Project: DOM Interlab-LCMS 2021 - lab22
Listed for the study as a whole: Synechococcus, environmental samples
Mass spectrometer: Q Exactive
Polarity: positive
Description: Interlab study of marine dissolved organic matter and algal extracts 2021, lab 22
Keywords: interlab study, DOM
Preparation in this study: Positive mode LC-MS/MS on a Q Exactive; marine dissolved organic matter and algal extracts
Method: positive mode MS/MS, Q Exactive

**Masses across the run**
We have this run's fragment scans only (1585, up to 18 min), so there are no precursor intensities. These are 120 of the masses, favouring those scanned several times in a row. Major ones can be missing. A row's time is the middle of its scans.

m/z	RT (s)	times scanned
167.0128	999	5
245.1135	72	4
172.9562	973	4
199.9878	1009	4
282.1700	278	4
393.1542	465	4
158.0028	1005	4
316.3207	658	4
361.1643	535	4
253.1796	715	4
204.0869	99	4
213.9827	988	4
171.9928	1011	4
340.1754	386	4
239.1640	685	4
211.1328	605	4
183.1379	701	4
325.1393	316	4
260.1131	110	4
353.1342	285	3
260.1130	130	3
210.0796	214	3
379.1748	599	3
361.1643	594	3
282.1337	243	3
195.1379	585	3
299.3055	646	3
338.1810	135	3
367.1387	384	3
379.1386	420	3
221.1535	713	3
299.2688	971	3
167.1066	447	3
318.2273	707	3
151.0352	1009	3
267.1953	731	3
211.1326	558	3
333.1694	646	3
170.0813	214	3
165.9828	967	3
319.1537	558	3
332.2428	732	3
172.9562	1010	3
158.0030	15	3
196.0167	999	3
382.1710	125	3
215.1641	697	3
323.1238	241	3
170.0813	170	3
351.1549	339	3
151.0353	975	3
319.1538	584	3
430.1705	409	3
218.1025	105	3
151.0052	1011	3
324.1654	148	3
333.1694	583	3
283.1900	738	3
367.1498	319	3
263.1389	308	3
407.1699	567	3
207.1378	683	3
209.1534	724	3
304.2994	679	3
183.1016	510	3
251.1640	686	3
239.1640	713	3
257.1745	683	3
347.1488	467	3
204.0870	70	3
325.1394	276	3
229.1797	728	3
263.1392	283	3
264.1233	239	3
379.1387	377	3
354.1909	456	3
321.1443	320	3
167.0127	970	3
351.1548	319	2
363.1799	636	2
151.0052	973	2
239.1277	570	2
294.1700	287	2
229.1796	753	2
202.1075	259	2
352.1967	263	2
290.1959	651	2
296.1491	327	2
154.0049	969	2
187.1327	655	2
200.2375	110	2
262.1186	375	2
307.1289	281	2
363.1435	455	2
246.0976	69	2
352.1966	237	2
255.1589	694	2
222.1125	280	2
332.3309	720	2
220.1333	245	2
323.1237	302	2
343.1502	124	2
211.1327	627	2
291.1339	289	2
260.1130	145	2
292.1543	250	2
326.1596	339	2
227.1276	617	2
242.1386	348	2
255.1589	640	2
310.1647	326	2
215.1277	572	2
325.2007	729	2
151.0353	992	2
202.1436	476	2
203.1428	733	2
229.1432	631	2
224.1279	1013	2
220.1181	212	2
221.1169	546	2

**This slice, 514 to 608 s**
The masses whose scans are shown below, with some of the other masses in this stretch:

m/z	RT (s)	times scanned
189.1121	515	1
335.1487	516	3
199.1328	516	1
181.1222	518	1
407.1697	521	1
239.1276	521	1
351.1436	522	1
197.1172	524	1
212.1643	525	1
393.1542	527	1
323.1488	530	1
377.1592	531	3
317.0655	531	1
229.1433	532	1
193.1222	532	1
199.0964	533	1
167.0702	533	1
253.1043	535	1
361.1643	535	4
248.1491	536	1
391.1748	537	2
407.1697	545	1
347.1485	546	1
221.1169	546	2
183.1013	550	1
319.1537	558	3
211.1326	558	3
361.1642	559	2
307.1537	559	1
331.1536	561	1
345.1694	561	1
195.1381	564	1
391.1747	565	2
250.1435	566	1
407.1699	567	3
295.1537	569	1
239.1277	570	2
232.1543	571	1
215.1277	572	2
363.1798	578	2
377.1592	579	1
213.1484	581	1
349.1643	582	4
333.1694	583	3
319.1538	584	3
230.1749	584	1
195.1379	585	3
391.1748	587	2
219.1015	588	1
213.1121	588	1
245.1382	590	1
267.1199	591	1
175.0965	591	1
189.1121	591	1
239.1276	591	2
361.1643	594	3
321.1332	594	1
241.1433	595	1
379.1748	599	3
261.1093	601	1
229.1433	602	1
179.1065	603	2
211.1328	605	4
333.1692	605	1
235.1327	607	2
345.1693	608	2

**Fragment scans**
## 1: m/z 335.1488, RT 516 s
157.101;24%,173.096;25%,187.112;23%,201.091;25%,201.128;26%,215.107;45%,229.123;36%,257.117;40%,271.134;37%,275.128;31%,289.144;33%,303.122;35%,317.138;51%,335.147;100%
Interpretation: Ion formula C18H23O6+; adduct and structure open.
Peaks:
m/z 157.101 C12H13+
m/z 173.096 C12H13O+
m/z 187.112 C13H15O+
m/z 201.091 C13H13O2+
m/z 201.128 C14H17O+
m/z 215.107 C14H15O2+
m/z 229.123 C15H17O2+
m/z 257.117 C16H17O3+ (C2H6O3 lost)
m/z 271.134 C17H19O3+ (CH2O2 + H2O lost)
m/z 275.128 C16H19O4+ (C2H4O2 lost)
m/z 289.144 C17H21O4+ (CH2O2 lost)
m/z 303.122 C17H19O5+ (CH4O lost)
m/z 317.138 C18H21O5+ (H2O lost)
m/z 335.147 precursor

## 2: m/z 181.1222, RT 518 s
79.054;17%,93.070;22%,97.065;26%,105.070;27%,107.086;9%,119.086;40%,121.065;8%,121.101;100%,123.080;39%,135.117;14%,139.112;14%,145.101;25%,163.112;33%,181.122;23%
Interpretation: Ion formula C11H17O2+; adduct and structure open.
Peaks:
m/z 79.054 C6H7+
m/z 93.070 C7H9+ (C4H8O2 lost)
m/z 97.065 C6H9O+ (C5H8O lost)
m/z 105.070 C8H9+ (C3H8O2 lost)
m/z 107.086 C8H11+ (C3H6O2 lost)
m/z 119.086 C9H11+ (C2H6O2 lost)
m/z 121.065 C8H9O+ (C3H8O lost)
m/z 121.101 C9H13+ (C2H4O2 lost)
m/z 123.080 C8H11O+ (C3H6O lost)
m/z 135.117 C10H15+ (CH2O2 lost)
m/z 139.112 C9H15O+ (C2H2O lost)
m/z 145.101 C11H13+ (2 H2O lost)
m/z 163.112 C11H15O+ (H2O lost)
m/z 181.122 precursor

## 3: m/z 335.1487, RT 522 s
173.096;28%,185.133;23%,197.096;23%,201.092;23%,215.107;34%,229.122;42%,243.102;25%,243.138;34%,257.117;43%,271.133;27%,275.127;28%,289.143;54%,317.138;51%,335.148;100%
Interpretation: Ion formula C18H23O6+; adduct and structure open.
Peaks:
m/z 173.096 C12H13O+
m/z 185.133 C14H17+
m/z 197.096 C14H13O+
m/z 201.092 C13H13O2+
m/z 215.107 C14H15O2+
m/z 229.122 C15H17O2+
m/z 243.102 C15H15O3+ (C3H8O3 lost)
m/z 243.138 C16H19O2+ (C2H4O4 lost)
m/z 257.117 C16H17O3+ (C2H6O3 lost)
m/z 271.133 C17H19O3+ (CH2O2 + H2O lost)
m/z 275.127 C16H19O4+ (C2H4O2 lost)
m/z 289.143 C17H21O4+ (CH2O2 lost)
m/z 317.138 C18H21O5+ (H2O lost)
m/z 335.148 precursor

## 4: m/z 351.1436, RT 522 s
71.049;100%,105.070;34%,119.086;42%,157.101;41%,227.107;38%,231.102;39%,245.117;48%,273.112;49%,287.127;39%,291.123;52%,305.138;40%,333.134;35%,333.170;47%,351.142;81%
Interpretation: C18H23O7+; most likely C18H22O7 as [M+H]+. No structure assigned.
Peaks:
m/z 71.049 C4H7O+
m/z 105.070 C8H9+
m/z 119.086 C9H11+
m/z 157.101 C12H13+
m/z 227.107 C15H15O2+
m/z 231.102 C14H15O3+
m/z 245.117 C15H17O3+
m/z 273.112 C16H17O4+ (C2H6O3 lost)
m/z 287.127 C17H19O4+ (CH2O2 + H2O lost)
m/z 291.123 C16H19O5+ (C2H4O2 lost)
m/z 305.138 C17H21O5+ (CH2O2 lost)
m/z 333.134 C18H21O6+ (H2O lost)
m/z 351.142 precursor

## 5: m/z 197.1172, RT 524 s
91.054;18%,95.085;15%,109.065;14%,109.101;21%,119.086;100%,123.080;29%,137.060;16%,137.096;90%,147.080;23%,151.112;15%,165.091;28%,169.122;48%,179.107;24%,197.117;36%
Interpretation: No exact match. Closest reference: Methyl jasmonate, CCC=CCC1C(=O)CCC1CC(=O)OC ([M+H]+ 225.1485), shifted by -28.0313 (-C2H4). Formula C11H16O3, [M+H]+. Treat the relationship as a lead only.
Peaks:
m/z 91.054 C7H7+
m/z 95.085 C7H11+
m/z 109.065 C7H9O+ (C4H8O2 lost)
m/z 109.101 C8H13+ (C3H4O3 lost)
m/z 119.086 C9H11+ (C2H6O3 lost)
m/z 123.080 C8H11O+ (C3H6O2 lost)
m/z 137.060 C8H9O2+ (C3H8O lost)
m/z 137.096 C9H13O+ (C2H4O2 lost)
m/z 147.080 C10H11O+
m/z 151.112 C10H15O+ (CH2O2 lost)
m/z 165.091 C10H13O2+ (CH4O lost)
m/z 179.107 C11H15O2+ (H2O lost)
m/z 197.117 precursor

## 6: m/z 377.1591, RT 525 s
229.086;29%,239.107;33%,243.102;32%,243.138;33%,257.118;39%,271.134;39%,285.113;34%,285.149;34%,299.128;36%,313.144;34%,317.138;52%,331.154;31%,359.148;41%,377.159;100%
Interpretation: Ion formula C20H25O7+; adduct and structure open.
Peaks:
m/z 229.086 C14H13O3+
m/z 239.107 C16H15O2+
m/z 243.102 C15H15O3+
m/z 243.138 C16H19O2+
m/z 257.118 C16H17O3+
m/z 271.134 C17H19O3+
m/z 285.113 C17H17O4+ (C3H8O3 lost)
m/z 285.149 C18H21O3+ (C2H4O4 lost)
m/z 299.128 C18H19O4+ (C2H6O3 lost)
m/z 313.144 C19H21O4+ (CH2O2 + H2O lost)
m/z 317.138 C18H21O5+ (C2H4O2 lost)
m/z 331.154 C19H23O5+ (CH2O2 lost)
m/z 359.148 C20H23O6+ (H2O lost)
m/z 377.159 precursor

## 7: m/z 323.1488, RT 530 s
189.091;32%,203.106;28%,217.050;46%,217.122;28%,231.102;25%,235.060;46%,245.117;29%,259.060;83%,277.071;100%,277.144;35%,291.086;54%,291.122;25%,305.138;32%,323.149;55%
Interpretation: C17H23O6+; most likely C17H22O6 as [M+H]+. No structure assigned.
Peaks:
m/z 189.091 C12H13O2+
m/z 203.106 C13H15O2+
m/z 217.122 C14H17O2+
m/z 231.102 C14H15O3+ (C3H8O3 lost)
m/z 235.060 C12H11O5+ (C5H12O lost)
m/z 245.117 C15H17O3+ (C2H6O3 lost)
m/z 277.144 C16H21O4+ (CH2O2 lost)
m/z 291.122 C16H19O5+ (CH4O lost)
m/z 305.138 C17H21O5+ (H2O lost)
m/z 323.149 precursor

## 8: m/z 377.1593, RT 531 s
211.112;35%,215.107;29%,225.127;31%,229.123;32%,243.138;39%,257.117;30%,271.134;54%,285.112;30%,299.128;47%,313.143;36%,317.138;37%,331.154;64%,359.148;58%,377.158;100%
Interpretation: Ion formula C20H25O7+; adduct and structure open.
Peaks:
m/z 211.112 C15H15O+
m/z 215.107 C14H15O2+
m/z 225.127 C16H17O+
m/z 229.123 C15H17O2+
m/z 243.138 C16H19O2+
m/z 257.117 C16H17O3+
m/z 271.134 C17H19O3+
m/z 285.112 C17H17O4+ (C3H8O3 lost)
m/z 299.128 C18H19O4+ (C2H6O3 lost)
m/z 313.143 C19H21O4+ (CH2O2 + H2O lost)
m/z 317.138 C18H21O5+ (C2H4O2 lost)
m/z 331.154 C19H23O5+ (CH2O2 lost)
m/z 359.148 C20H23O6+ (H2O lost)
m/z 377.158 precursor

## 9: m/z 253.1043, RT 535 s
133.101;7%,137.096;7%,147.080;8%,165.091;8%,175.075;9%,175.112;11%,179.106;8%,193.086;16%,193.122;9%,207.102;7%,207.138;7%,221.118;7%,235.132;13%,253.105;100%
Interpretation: C11H18NaO5+; most likely C11H18O5 as [M+Na]+. No structure assigned. This scan alone may not settle the call.
Peaks:
m/z 133.101 C10H13+
m/z 137.096 C9H13O+
m/z 147.080 C10H11O+
m/z 165.091 C10H13O2+
m/z 175.075 C11H11O2+
m/z 179.106 C11H15O2+
m/z 193.086 C11H13O3+
m/z 253.105 precursor

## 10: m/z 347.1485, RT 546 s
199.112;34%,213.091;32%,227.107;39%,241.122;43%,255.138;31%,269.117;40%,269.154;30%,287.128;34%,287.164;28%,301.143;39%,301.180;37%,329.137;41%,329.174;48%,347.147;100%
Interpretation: Ion formula C19H23O6+; adduct and structure open.
Peaks:
m/z 199.112 C14H15O+
m/z 213.091 C14H13O2+
m/z 227.107 C15H15O2+
m/z 241.122 C16H17O2+
m/z 255.138 C17H19O2+ (C2H4O4 lost)
m/z 269.117 C17H17O3+ (C2H6O3 lost)
m/z 269.154 C18H21O2+ (CH2O4 lost)
m/z 287.128 C17H19O4+ (C2H4O2 lost)
m/z 301.143 C18H21O4+ (CH2O2 lost)
m/z 347.147 precursor

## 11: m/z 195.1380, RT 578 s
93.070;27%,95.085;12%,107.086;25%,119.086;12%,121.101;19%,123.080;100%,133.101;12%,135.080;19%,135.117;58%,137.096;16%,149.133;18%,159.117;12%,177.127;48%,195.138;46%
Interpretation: Ion formula C12H19O2+; adduct and structure open.
Peaks:
m/z 93.070 C7H9+
m/z 95.085 C7H11+
m/z 107.086 C8H11+ (C4H8O2 lost)
m/z 119.086 C9H11+ (C3H8O2 lost)
m/z 121.101 C9H13+ (C3H6O2 lost)
m/z 123.080 C8H11O+ (C4H8O lost)
m/z 133.101 C10H13+ (C2H6O2 lost)
m/z 135.080 C9H11O+ (C3H8O lost)
m/z 135.117 C10H15+ (C2H4O2 lost)
m/z 137.096 C9H13O+ (C3H6O lost)
m/z 149.133 C11H17+ (CH2O2 lost)
m/z 159.117 C12H15+ (2 H2O lost)
m/z 177.127 C12H17O+ (H2O lost)
m/z 195.138 precursor

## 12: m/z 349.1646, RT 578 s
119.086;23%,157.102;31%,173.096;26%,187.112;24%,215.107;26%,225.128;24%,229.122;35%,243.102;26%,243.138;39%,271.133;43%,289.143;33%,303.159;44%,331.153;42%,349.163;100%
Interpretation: Ion formula C19H25O6+; adduct and structure open.
Peaks:
m/z 119.086 C9H11+
m/z 157.102 C12H13+
m/z 173.096 C12H13O+
m/z 187.112 C13H15O+
m/z 215.107 C14H15O2+
m/z 225.128 C16H17O+
m/z 229.122 C15H17O2+
m/z 243.102 C15H15O3+
m/z 243.138 C16H19O2+
m/z 271.133 C17H19O3+ (C2H6O3 lost)
m/z 289.143 C17H21O4+ (C2H4O2 lost)
m/z 303.159 C18H23O4+ (CH2O2 lost)
m/z 331.153 C19H23O5+ (H2O lost)
m/z 349.163 precursor

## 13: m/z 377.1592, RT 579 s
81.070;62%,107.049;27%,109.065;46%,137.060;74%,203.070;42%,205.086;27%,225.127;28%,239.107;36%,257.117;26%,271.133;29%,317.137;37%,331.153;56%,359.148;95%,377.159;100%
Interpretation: Ion formula C20H25O7+; adduct and structure open.
Peaks:
m/z 81.070 C6H9+
m/z 107.049 C7H7O+
m/z 109.065 C7H9O+
m/z 137.060 C8H9O2+
m/z 203.070 C12H11O3+
m/z 205.086 C12H13O3+
m/z 225.127 C16H17O+
m/z 239.107 C16H15O2+
m/z 257.117 C16H17O3+
m/z 271.133 C17H19O3+
m/z 317.137 C18H21O5+ (C2H4O2 lost)
m/z 331.153 C19H23O5+ (CH2O2 lost)
m/z 359.148 C20H23O6+ (H2O lost)
m/z 377.159 precursor

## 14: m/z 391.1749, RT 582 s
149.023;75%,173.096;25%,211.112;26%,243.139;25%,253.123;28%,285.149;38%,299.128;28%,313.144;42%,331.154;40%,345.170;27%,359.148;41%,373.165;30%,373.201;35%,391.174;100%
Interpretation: C21H27O7+; most likely C21H26O7 as [M+H]+. No structure assigned.
Peaks:
m/z 149.023 C8H5O3+
m/z 173.096 C12H13O+
m/z 211.112 C15H15O+
m/z 243.139 C16H19O2+
m/z 253.123 C17H17O2+
m/z 285.149 C18H21O3+
m/z 299.128 C18H19O4+ (C3H8O3 lost)
m/z 313.144 C19H21O4+ (C2H6O3 lost)
m/z 331.154 C19H23O5+ (C2H4O2 lost)
m/z 345.170 C20H25O5+ (CH2O2 lost)
m/z 359.148 C20H23O6+ (CH4O lost)
m/z 373.165 C21H25O6+ (H2O lost)
m/z 391.174 precursor

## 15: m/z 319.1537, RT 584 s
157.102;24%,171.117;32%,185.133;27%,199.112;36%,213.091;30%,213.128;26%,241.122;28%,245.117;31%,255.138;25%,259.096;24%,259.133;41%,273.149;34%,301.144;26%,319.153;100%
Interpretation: Ion formula C18H23O5+; adduct and structure open.
Peaks:
m/z 157.102 C12H13+
m/z 171.117 C13H15+
m/z 185.133 C14H17+
m/z 199.112 C14H15O+
m/z 213.091 C14H13O2+
m/z 213.128 C15H17O+
m/z 241.122 C16H17O2+ (C2H6O3 lost)
m/z 245.117 C15H17O3+ (C3H6O2 lost)
m/z 255.138 C17H19O2+ (CH2O2 + H2O lost)
m/z 259.096 C15H15O4+ (C3H8O lost)
m/z 259.133 C16H19O3+ (C2H4O2 lost)
m/z 273.149 C17H21O3+ (CH2O2 lost)
m/z 301.144 C18H21O4+ (H2O lost)
m/z 319.153 precursor

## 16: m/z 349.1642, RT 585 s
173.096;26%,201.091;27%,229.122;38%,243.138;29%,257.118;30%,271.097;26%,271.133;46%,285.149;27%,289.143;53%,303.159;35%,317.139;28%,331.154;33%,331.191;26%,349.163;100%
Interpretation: C19H25O6+; most likely C19H24O6 as [M+H]+. No structure assigned.
Peaks:
m/z 173.096 C12H13O+
m/z 201.091 C13H13O2+
m/z 229.122 C15H17O2+
m/z 243.138 C16H19O2+
m/z 257.118 C16H17O3+ (C3H8O3 lost)
m/z 271.097 C16H15O4+
m/z 271.133 C17H19O3+ (C2H6O3 lost)
m/z 285.149 C18H21O3+ (CH2O2 + H2O lost)
m/z 289.143 C17H21O4+ (C2H4O2 lost)
m/z 303.159 C18H23O4+ (CH2O2 lost)
m/z 317.139 C18H21O5+ (CH4O lost)
m/z 331.154 C19H23O5+ (H2O lost)
m/z 349.163 precursor

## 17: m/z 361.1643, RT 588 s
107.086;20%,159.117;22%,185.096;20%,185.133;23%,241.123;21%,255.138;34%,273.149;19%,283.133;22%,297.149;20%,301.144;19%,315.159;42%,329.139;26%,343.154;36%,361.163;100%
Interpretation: C20H25O6+; most likely C20H24O6 as [M+H]+. No structure assigned.
Peaks:
m/z 107.086 C8H11+
m/z 159.117 C12H15+
m/z 185.096 C13H13O+
m/z 185.133 C14H17+
m/z 241.123 C16H17O2+
m/z 255.138 C17H19O2+
m/z 273.149 C17H21O3+ (C3H4O3 lost)
m/z 283.133 C18H19O3+ (C2H6O3 lost)
m/z 297.149 C19H21O3+ (CH2O2 + H2O lost)
m/z 301.144 C18H21O4+ (C2H4O2 lost)
m/z 315.159 C19H23O4+ (CH2O2 lost)
m/z 329.139 C19H21O5+ (CH4O lost)
m/z 343.154 C20H23O5+ (H2O lost)
m/z 361.163 precursor
Chance of each structure for C20H24O6 [M+H]+:
C=C1CC23CC1(O)CCC2C12CC4OC4C(C)(C(=O)O1)C2C3C(=O)OC, p=19%
C=C1CC23CC1(O)CCC2C12CCC(=O)C(C)(C(=O)O1)C2C3C(=O)OC, p=14%
other, p=67%

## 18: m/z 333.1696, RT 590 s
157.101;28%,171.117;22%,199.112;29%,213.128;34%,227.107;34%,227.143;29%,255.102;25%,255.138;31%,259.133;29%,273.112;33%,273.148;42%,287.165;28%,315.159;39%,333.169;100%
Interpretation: Ion formula C19H25O5+; adduct and structure open.
Peaks:
m/z 157.101 C12H13+
m/z 171.117 C13H15+
m/z 199.112 C14H15O+
m/z 213.128 C15H17O+
m/z 227.107 C15H15O2+
m/z 227.143 C16H19O+
m/z 255.102 C16H15O3+
m/z 255.138 C17H19O2+ (C2H6O3 lost)
m/z 259.133 C16H19O3+ (C3H6O2 lost)
m/z 273.112 C16H17O4+ (C3H8O lost)
m/z 273.148 C17H21O3+ (C2H4O2 lost)
m/z 287.165 C18H23O3+ (CH2O2 lost)
m/z 315.159 C19H23O4+ (H2O lost)
m/z 333.169 precursor

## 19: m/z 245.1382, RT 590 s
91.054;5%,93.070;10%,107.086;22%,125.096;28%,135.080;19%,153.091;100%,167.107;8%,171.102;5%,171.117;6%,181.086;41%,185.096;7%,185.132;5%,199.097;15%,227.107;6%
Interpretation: [M+H]+ of C12H20O5; a weak lead is dimethyl 4-oxodecanedioate, COC(=O)CCCCCC(=O)CCC(=O)OC or something close to it.
Peaks:
m/z 91.054 C7H7+
m/z 93.070 C7H9+
m/z 107.086 C8H11+
m/z 125.096 C8H13O+
m/z 135.080 C9H11O+
m/z 153.091 C9H13O2+ (C3H8O3 lost)
m/z 167.107 C10H15O2+ (C2H6O3 lost)
m/z 171.102 C9H15O3+ (C3H6O2 lost)
m/z 181.086 C10H13O3+
m/z 199.097 C10H15O4+ (C2H6O lost)
Chance of each structure for C12H20O5 [M+H]+:
dimethyl 4-oxodecanedioate, COC(=O)CCCCCC(=O)CCC(=O)OC, p=38%
dimethyl 5-oxodecanedioate, COC(=O)CCCCC(=O)CCCC(=O)OC, p=4%
dimethyl 2-(3-oxobutyl)hexanedioate, COC(=O)CCCC(CCC(C)=O)C(=O)OC, p=3%
other, p=55%

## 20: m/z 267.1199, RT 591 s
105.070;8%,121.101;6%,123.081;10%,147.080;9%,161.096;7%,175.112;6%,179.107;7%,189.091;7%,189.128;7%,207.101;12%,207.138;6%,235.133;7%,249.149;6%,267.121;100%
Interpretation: Comes out with scan 19, and the two masses fit one molecule, C12H20O5, as [M+H]+ there and [M+Na]+ here. [M+Na]+ of C12H20O5; a weak lead is dimethyl 4-oxodecanedioate, COC(=O)CCCCCC(=O)CCC(=O)OC or something close to it. This ion alone may not settle the call.
Peaks:
m/z 105.070 C8H9+
m/z 121.101 C9H13+
m/z 123.081 C8H11O+
m/z 147.080 C10H11O+
m/z 161.096 C11H13O+
m/z 175.112 C12H15O+
m/z 179.107 C11H15O2+
m/z 189.091 C12H13O2+
m/z 207.101 C12H15O3+
m/z 267.121 precursor

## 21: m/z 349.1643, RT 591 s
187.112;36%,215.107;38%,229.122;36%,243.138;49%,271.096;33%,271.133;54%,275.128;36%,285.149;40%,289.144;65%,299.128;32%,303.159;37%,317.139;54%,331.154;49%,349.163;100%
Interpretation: Ion formula C19H25O6+; adduct and structure open.
Peaks:
m/z 187.112 C13H15O+
m/z 215.107 C14H15O2+
m/z 229.122 C15H17O2+
m/z 243.138 C16H19O2+
m/z 271.096 C16H15O4+
m/z 271.133 C17H19O3+ (C2H6O3 lost)
m/z 275.128 C16H19O4+ (C3H6O2 lost)
m/z 285.149 C18H21O3+ (CH2O2 + H2O lost)
m/z 289.144 C17H21O4+ (C2H4O2 lost)
m/z 299.128 C18H19O4+
m/z 303.159 C18H23O4+ (CH2O2 lost)
m/z 317.139 C18H21O5+ (CH4O lost)
m/z 331.154 C19H23O5+ (H2O lost)
m/z 349.163 precursor

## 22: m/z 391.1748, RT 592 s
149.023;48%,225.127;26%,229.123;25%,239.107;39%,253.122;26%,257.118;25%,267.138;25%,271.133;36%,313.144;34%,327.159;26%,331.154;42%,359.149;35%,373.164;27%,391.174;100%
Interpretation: C21H27O7+; most likely C21H26O7 as [M+H]+. No structure assigned.
Peaks:
m/z 149.023 C8H5O3+
m/z 225.127 C16H17O+
m/z 229.123 C15H17O2+
m/z 239.107 C16H15O2+
m/z 253.122 C17H17O2+
m/z 257.118 C16H17O3+
m/z 267.138 C18H19O2+
m/z 271.133 C17H19O3+
m/z 313.144 C19H21O4+ (C2H6O3 lost)
m/z 327.159 C20H23O4+ (CH2O2 + H2O lost)
m/z 331.154 C19H23O5+ (C2H4O2 lost)
m/z 359.149 C20H23O6+ (CH4O lost)
m/z 373.164 C21H25O6+ (H2O lost)
m/z 391.174 precursor
Chance of each structure for C21H26O7 [M+H]+:
C=C1CC23CC1(O)CCC2C12C=COC(O1)C(C)(C(=O)OC)C2C3C(=O)OC, p=6%
Salvinorin B, COC(=O)C1CC(O)C(=O)C2C1(C)CCC1C(=O)OC(c3ccoc3)CC12C, p=6%
COC1=CC(O)C2CC3OC(=O)CC4C(C)=C(OC)C(=O)C(C2(C)C1=O)C34C, p=4%
other, p=84%

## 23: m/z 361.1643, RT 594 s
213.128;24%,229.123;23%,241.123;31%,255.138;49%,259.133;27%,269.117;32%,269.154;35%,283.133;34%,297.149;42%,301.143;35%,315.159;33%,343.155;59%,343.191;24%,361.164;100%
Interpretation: Ion formula C20H25O6+; adduct and structure open.
Peaks:
m/z 213.128 C15H17O+
m/z 229.123 C15H17O2+
m/z 241.123 C16H17O2+
m/z 255.138 C17H19O2+
m/z 259.133 C16H19O3+
m/z 269.117 C17H17O3+ (C3H8O3 lost)
m/z 269.154 C18H21O2+ (C2H4O4 lost)
m/z 283.133 C18H19O3+ (C2H6O3 lost)
m/z 297.149 C19H21O3+ (CH2O2 + H2O lost)
m/z 301.143 C18H21O4+ (C2H4O2 lost)
m/z 315.159 C19H23O4+ (CH2O2 lost)
m/z 343.155 C20H23O5+ (H2O lost)
m/z 361.164 precursor

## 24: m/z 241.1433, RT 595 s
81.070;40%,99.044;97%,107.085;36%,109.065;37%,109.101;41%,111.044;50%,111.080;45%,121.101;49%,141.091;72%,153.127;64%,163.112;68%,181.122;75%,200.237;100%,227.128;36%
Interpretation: Ion formula C13H21O4+; adduct and structure open.
Peaks:
m/z 81.070 C6H9+
m/z 99.044 C5H7O2+
m/z 107.085 C8H11+
m/z 109.065 C7H9O+
m/z 109.101 C8H13+
m/z 111.044 C6H7O2+
m/z 111.080 C7H11O+
m/z 121.101 C9H13+
m/z 141.091 C8H13O2+
m/z 153.127 C10H17O+ (C3H4O3 lost)
m/z 163.112 C11H15O+ (C2H6O3 lost)
m/z 181.122 C11H17O2+ (C2H4O2 lost)
m/z 227.128 C12H19O4+ (CH2 lost)

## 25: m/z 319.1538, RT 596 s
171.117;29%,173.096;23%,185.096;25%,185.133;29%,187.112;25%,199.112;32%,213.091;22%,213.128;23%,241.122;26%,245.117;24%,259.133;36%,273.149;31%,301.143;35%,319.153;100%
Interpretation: Ion formula C18H23O5+; adduct and structure open.
Peaks:
m/z 171.117 C13H15+
m/z 173.096 C12H13O+
m/z 185.096 C13H13O+
m/z 185.133 C14H17+
m/z 187.112 C13H15O+
m/z 199.112 C14H15O+
m/z 213.091 C14H13O2+
m/z 213.128 C15H17O+
m/z 241.122 C16H17O2+ (C2H6O3 lost)
m/z 245.117 C15H17O3+ (C3H6O2 lost)
m/z 259.133 C16H19O3+ (C2H4O2 lost)
m/z 273.149 C17H21O3+ (CH2O2 lost)
m/z 301.143 C18H21O4+ (H2O lost)
m/z 319.153 precursor

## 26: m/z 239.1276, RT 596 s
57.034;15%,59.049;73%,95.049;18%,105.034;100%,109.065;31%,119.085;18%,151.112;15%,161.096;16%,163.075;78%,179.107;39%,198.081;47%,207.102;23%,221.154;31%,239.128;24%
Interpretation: C13H19O4+; most likely C13H18O4 as [M+H]+. No structure assigned. Class: Benzene and substituted derivatives.
Peaks:
m/z 57.034 C3H5O+
m/z 59.049 C3H7O+
m/z 95.049 C6H7O+
m/z 105.034 C7H5O+
m/z 109.065 C7H9O+
m/z 119.085 C9H11+
m/z 151.112 C10H15O+ (C3H4O3 lost)
m/z 161.096 C11H13O+ (C2H6O3 lost)
m/z 163.075 C10H11O2+ (C3H8O2 lost)
m/z 179.107 C11H15O2+ (C2H4O2 lost)
m/z 207.102 C12H15O3+ (CH4O lost)
m/z 239.128 precursor

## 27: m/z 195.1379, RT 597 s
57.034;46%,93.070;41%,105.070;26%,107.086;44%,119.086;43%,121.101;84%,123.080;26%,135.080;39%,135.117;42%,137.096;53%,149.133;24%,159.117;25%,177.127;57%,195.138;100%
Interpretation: Ion formula C12H19O2+; adduct and structure open.
Peaks:
m/z 57.034 C3H5O+
m/z 93.070 C7H9+
m/z 105.070 C8H9+ (C4H10O2 lost)
m/z 107.086 C8H11+ (C4H8O2 lost)
m/z 119.086 C9H11+ (C3H8O2 lost)
m/z 121.101 C9H13+ (C3H6O2 lost)
m/z 123.080 C8H11O+ (C4H8O lost)
m/z 135.080 C9H11O+ (C3H8O lost)
m/z 135.117 C10H15+ (C2H4O2 lost)
m/z 137.096 C9H13O+ (C3H6O lost)
m/z 149.133 C11H17+ (CH2O2 lost)
m/z 159.117 C12H15+ (2 H2O lost)
m/z 177.127 C12H17O+ (H2O lost)
m/z 195.138 precursor

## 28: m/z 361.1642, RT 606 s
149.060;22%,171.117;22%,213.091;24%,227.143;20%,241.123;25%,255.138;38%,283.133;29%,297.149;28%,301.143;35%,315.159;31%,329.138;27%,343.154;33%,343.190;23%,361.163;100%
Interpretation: Ion formula C20H25O6+; adduct and structure open.
Peaks:
m/z 149.060 C9H9O2+
m/z 171.117 C13H15+
m/z 213.091 C14H13O2+
m/z 227.143 C16H19O+
m/z 241.123 C16H17O2+
m/z 255.138 C17H19O2+
m/z 283.133 C18H19O3+ (C2H6O3 lost)
m/z 297.149 C19H21O3+ (CH2O2 + H2O lost)
m/z 301.143 C18H21O4+ (C2H4O2 lost)
m/z 315.159 C19H23O4+ (CH2O2 lost)
m/z 329.138 C19H21O5+ (CH4O lost)
m/z 343.154 C20H23O5+ (H2O lost)
m/z 361.163 precursor

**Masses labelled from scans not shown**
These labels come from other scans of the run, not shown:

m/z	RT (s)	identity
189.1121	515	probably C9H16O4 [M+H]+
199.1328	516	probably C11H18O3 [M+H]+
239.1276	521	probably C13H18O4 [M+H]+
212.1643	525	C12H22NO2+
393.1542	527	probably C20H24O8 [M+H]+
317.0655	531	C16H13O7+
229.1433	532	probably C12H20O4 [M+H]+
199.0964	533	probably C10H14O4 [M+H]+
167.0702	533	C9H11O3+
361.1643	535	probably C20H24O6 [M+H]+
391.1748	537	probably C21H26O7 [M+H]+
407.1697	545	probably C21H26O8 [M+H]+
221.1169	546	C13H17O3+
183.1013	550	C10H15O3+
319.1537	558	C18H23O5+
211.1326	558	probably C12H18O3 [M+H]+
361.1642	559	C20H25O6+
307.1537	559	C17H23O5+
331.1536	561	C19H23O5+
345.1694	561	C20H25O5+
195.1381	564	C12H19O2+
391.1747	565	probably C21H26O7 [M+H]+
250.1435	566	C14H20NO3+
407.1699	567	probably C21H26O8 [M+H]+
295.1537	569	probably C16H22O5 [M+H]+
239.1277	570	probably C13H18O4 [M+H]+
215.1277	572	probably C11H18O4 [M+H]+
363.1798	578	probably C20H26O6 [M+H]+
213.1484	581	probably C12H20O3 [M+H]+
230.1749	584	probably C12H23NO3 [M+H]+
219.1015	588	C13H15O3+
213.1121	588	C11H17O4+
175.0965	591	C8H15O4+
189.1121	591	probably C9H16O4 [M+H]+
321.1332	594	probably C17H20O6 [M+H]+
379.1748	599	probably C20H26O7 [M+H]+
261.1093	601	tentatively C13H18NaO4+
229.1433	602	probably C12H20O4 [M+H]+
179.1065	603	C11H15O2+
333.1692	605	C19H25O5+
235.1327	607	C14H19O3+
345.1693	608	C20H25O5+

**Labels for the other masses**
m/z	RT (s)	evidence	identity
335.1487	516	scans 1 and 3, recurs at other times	C18H23O6+ (perhaps background, or a peak's tail)
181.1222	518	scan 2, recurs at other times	C11H17O2+ (perhaps background, or a peak's tail)
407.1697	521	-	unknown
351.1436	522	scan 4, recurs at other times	probably C18H22O7 [M+H]+ (perhaps background, or a peak's tail)
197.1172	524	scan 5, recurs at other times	probably C11H16O3 [M+H]+ (perhaps background, or a peak's tail)
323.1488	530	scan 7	probably C17H22O6 [M+H]+
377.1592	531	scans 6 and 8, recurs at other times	C20H25O7+ (perhaps background, or a peak's tail)
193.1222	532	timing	probably [M+H-2H2O]+ of the molecule that gives 229.1433 (C12H20O4)
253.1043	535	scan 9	probably C11H18O5 [M+Na]+
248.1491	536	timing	probably [M+NH4]+ of the molecule that gives 253.1043 (C11H18O5)
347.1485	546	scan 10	C19H23O6+
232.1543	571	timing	probably [M+NH4]+ of the molecule that gives 215.1277 (C11H18O4)
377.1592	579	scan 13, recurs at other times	C20H25O7+ (perhaps background, or a peak's tail)
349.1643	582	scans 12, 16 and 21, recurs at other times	probably C19H24O6 [M+H]+ (perhaps background, or a peak's tail)
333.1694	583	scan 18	C19H25O5+
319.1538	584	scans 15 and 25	C18H23O5+
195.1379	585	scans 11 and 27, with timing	probably [M+H-H2O]+ of the molecule that gives 213.1484 (C12H20O3)
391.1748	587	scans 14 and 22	probably C21H26O7 [M+H]+
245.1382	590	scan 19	tentatively dimethyl 4-oxodecanedioate or an isomer, C12H20O5 [M+H]+
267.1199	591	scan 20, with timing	probably [M+Na]+ of the molecule that gives 245.1382 (tentatively dimethyl 4-oxodecanedioate or an isomer)
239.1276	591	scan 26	probably C13H18O4 [M+H]+
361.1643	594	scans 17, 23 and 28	probably C20H24O6 [M+H]+
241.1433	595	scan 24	C13H21O4+
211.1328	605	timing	probably [M+H-H2O]+ of the molecule that gives 229.1433 (C12H20O4)

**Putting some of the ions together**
- At 532 s, 2 masses probably come from one molecule, C12H20O4: 229.1433 [M+H]+ and 193.1222 [M+H-2H2O]+.
- At 535 s, 2 masses probably come from one molecule, C11H18O5: 253.1043 [M+Na]+ and 248.1491 [M+NH4]+.
- At 572 s, 2 masses probably come from one molecule, C11H18O4: 215.1277 [M+H]+ and 232.1543 [M+NH4]+.
- At 581 s, 2 masses probably come from one molecule, C12H20O3: 213.1484 [M+H]+ and 195.1379 [M+H-H2O]+.
- At 590 s, 2 masses probably come from one molecule, tentatively dimethyl 4-oxodecanedioate or an isomer (C12H20O5): 245.1382 [M+H]+ and 267.1199 [M+Na]+.
- At 602 s, 2 masses probably come from one molecule, C12H20O4: 229.1433 [M+H]+ and 211.1328 [M+H-H2O]+.